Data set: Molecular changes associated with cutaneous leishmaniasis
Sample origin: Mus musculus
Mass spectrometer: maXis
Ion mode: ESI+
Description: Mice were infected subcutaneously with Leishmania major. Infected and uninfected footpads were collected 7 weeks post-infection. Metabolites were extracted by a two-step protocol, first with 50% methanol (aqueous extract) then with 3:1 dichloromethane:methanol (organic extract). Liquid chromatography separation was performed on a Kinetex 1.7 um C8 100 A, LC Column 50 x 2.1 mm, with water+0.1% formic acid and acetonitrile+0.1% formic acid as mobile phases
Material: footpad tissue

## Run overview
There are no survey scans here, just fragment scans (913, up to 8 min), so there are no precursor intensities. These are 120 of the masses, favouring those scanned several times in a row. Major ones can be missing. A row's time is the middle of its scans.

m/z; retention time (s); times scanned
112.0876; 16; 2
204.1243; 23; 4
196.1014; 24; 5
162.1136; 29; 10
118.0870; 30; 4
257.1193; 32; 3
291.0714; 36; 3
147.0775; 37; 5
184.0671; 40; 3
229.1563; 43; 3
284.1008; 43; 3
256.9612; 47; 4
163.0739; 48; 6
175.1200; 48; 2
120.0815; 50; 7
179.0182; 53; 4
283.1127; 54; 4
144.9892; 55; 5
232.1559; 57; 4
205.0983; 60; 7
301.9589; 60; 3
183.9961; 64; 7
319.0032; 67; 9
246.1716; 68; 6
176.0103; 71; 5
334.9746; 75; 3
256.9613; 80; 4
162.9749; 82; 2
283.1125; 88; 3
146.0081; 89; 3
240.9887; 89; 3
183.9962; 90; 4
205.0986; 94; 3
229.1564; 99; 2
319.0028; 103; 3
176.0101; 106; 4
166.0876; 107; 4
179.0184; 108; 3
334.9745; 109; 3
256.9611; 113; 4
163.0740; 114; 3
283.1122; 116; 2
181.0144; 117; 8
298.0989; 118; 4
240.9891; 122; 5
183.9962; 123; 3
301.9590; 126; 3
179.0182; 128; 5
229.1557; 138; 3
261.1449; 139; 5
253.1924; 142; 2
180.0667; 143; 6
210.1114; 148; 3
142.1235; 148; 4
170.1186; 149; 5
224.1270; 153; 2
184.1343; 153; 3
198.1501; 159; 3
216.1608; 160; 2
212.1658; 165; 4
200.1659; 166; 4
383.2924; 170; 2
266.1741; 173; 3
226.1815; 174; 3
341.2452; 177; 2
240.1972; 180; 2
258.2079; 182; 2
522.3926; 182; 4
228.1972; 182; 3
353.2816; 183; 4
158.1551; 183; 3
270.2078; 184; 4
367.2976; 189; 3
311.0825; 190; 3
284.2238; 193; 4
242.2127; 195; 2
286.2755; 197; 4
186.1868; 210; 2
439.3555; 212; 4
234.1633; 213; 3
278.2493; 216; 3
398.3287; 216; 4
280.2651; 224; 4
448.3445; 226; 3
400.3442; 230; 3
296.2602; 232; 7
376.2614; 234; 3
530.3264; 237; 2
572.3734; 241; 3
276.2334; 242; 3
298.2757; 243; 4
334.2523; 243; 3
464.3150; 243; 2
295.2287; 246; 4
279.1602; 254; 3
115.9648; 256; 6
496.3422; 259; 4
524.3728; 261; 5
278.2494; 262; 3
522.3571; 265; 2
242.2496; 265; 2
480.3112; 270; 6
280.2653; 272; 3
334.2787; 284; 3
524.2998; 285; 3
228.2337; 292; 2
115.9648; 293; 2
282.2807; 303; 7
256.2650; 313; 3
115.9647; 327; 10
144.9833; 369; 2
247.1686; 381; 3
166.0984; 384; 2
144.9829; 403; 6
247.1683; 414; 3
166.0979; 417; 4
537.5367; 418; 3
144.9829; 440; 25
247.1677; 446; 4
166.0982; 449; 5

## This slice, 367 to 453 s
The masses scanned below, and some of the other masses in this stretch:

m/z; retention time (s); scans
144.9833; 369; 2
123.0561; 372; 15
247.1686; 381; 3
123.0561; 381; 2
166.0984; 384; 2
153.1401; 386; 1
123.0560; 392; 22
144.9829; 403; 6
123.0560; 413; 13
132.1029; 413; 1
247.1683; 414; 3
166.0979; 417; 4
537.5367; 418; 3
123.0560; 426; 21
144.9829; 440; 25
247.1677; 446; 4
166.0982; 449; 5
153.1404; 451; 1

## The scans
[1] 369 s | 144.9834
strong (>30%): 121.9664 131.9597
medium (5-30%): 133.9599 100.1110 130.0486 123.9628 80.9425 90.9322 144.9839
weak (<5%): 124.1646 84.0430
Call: Likely inorganic or metal-containing ion.

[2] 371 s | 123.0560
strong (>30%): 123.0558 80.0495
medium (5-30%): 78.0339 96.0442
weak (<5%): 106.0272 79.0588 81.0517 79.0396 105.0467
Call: [M+H]+ of C6H6N2O: Nicotinamide, NC(=O)c1cccnc1. Class: Pyridines and derivatives.
Chance of each structure for C6H6N2O [M+H]+: 0.90 Nicotinamide, NC(=O)c1cccnc1; 0.10 something else
Peak formulas, by exact mass: m/z 123.0558 precursor; m/z 96.0442 C5H6NO+ (loss of HCN); m/z 80.0495 C5H6N+ (loss of HNCO); m/z 78.0339 C5H4N+ (loss of CH3NO)

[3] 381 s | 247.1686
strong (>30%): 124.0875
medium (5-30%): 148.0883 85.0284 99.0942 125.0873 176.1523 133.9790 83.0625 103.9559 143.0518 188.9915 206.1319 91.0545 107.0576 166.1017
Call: Ion formula C12H19N6+; adduct and structure open. A better scan would help confirm this.
Peak formulas, by exact mass: m/z 148.0883 C8H10N3+ (loss of C4H9N3); m/z 124.0875 C6H10N3+; m/z 91.0545 C7H7+

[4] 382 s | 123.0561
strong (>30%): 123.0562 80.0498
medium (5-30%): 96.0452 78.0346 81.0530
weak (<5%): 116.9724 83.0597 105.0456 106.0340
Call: [M+H]+ of C6H6N2O: Nicotinamide, NC(=O)c1cccnc1. Class: Pyridines and derivatives.
Chance of each structure for C6H6N2O [M+H]+: 0.91 Nicotinamide, NC(=O)c1cccnc1; 0.09 something else
Peak formulas, by exact mass: m/z 123.0562 precursor; m/z 96.0452 C5H6NO+ (loss of HCN); m/z 80.0498 C5H6N+ (loss of HNCO); m/z 78.0346 C5H4N+ (loss of CH3NO)

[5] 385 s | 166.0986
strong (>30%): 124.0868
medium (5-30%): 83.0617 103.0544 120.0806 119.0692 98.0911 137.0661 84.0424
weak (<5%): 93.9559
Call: Best ion formula, uncertain: C8H12N3O+.
Peak formulas, by exact mass: m/z 124.0868 C6H10N3+ (loss of C2H2O); m/z 83.0617 C4H7N2+ (loss of C4H5NO)

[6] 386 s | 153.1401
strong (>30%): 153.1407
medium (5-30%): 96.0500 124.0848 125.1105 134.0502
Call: Best ion formula, uncertain: C9H17N2+.

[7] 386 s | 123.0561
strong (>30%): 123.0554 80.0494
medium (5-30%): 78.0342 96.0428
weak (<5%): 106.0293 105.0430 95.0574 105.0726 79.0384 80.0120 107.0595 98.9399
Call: [M+H]+ of C6H6N2O, probably Nicotinamide, NC(=O)c1cccnc1. Class: Pyridines and derivatives.
Chance of each structure for C6H6N2O [M+H]+: 0.88 Nicotinamide, NC(=O)c1cccnc1; 0.12 something else
Peak formulas, by exact mass: m/z 123.0554 precursor; m/z 106.0293 C6H4NO+ (loss of NH3); m/z 80.0494 C5H6N+ (loss of HNCO); m/z 80.0120 C4H2NO+ (loss of C2H5N); m/z 78.0342 C5H4N+ (loss of CH3NO)

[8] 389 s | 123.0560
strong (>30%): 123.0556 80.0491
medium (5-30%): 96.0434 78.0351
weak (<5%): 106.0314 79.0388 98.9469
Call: [M+H]+ of C6H6N2O: Nicotinamide, NC(=O)c1cccnc1. Class: Pyridines and derivatives.
Chance of each structure for C6H6N2O [M+H]+: 0.90 Nicotinamide, NC(=O)c1cccnc1; 0.10 something else
Peak formulas, by exact mass: m/z 123.0556 precursor; m/z 96.0434 C5H6NO+ (loss of HCN); m/z 80.0491 C5H6N+ (loss of HNCO); m/z 78.0351 C5H4N+ (loss of CH3NO)

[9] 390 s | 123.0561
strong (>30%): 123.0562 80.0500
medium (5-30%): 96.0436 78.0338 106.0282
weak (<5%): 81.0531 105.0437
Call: [M+H]+ of C6H6N2O: Nicotinamide, NC(=O)c1cccnc1. Class: Pyridines and derivatives.
Chance of each structure for C6H6N2O [M+H]+: 0.91 Nicotinamide, NC(=O)c1cccnc1; 0.09 something else
Peak formulas, by exact mass: m/z 123.0562 precursor; m/z 106.0282 C6H4NO+ (loss of NH3); m/z 105.0437 C6H5N2+ (loss of H2O); m/z 96.0436 C5H6NO+ (loss of HCN); m/z 80.0500 C5H6N+ (loss of HNCO); m/z 78.0338 C5H4N+ (loss of CH3NO)

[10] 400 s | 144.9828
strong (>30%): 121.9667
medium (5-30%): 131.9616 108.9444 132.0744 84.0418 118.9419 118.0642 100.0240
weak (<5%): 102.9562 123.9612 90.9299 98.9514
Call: Likely inorganic or metal-containing ion.

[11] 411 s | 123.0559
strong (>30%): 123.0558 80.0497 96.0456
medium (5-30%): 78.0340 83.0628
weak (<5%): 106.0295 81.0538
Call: [M+H]+ of C6H6N2O, probably Nicotinamide, NC(=O)c1cccnc1. Class: Pyridines and derivatives.
Chance of each structure for C6H6N2O [M+H]+: 0.89 Nicotinamide, NC(=O)c1cccnc1; 0.11 something else
Peak formulas, by exact mass: m/z 123.0558 precursor; m/z 106.0295 C6H4NO+ (loss of NH3); m/z 96.0456 C5H6NO+ (loss of HCN); m/z 80.0497 C5H6N+ (loss of HNCO); m/z 78.0340 C5H4N+ (loss of CH3NO)

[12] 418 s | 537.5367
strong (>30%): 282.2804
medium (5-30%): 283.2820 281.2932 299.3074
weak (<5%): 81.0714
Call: [M+H]+ of C34H68N2O2; probably N-[2-(hexadecanoylamino)ethyl]hexadecanamide, CCCCCCCCCCCCCCCC(=O)NCCNC(=O)CCCCCCCCCCCCCCC or a near isomer. Class: Fatty Acyls.
Peak formulas, by exact mass: m/z 299.3074 C18H39N2O+; m/z 282.2804 C18H36NO+; m/z 281.2932 C18H37N2+; m/z 81.0714 C6H9+

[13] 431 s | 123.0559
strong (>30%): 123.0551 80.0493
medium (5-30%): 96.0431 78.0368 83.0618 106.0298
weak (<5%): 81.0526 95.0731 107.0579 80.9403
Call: [M+H]+ of C6H6N2O, probably Nicotinamide, NC(=O)c1cccnc1. Class: Pyridines and derivatives.
Chance of each structure for C6H6N2O [M+H]+: 0.89 Nicotinamide, NC(=O)c1cccnc1; 0.11 something else
Peak formulas, by exact mass: m/z 123.0551 precursor; m/z 106.0298 C6H4NO+ (loss of NH3); m/z 96.0431 C5H6NO+ (loss of HCN); m/z 80.0493 C5H6N+ (loss of HNCO)

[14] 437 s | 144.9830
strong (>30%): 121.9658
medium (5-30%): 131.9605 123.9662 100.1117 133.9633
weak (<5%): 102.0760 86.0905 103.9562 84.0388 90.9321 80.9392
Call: Likely inorganic or metal-containing ion.

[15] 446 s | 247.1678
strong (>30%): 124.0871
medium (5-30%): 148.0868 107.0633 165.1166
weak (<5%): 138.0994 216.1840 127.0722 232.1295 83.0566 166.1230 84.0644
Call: Best ion formula, uncertain: C12H19N6+.
Peak formulas, by exact mass: m/z 148.0868 C8H10N3+ (loss of C4H9N3); m/z 124.0871 C6H10N3+

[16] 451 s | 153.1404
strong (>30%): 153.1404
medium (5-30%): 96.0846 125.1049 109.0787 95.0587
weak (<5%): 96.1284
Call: Best ion formula, uncertain: C9H17N2+.

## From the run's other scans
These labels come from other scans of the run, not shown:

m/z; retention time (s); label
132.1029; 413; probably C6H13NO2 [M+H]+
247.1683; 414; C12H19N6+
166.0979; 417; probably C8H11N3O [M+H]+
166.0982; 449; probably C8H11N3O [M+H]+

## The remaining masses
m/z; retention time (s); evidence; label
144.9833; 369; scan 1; probably an inorganic or metal-containing ion
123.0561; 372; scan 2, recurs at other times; Nicotinamide, C6H6N2O [M+H]+ (perhaps background, or a peak's tail)
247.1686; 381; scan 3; probably C12H19N6+
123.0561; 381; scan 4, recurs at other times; Nicotinamide, C6H6N2O [M+H]+ (perhaps background, or a peak's tail)
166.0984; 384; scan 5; tentatively C8H12N3O+
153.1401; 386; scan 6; tentatively C9H17N2+
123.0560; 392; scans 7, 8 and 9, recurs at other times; likely Nicotinamide, C6H6N2O [M+H]+ (perhaps background, or a peak's tail)
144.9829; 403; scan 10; probably an inorganic or metal-containing ion
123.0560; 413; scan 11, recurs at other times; likely Nicotinamide, C6H6N2O [M+H]+ (perhaps background, or a peak's tail)
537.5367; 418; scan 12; likely N-[2-(hexadecanoylamino)ethyl]hexadecanamide or an isomer, C34H68N2O2 [M+H]+, usually a lab contaminant
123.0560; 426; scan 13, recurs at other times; likely Nicotinamide, C6H6N2O [M+H]+ (perhaps background, or a peak's tail)
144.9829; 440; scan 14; probably an inorganic or metal-containing ion
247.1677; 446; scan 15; tentatively C12H19N6+
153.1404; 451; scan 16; tentatively C9H17N2+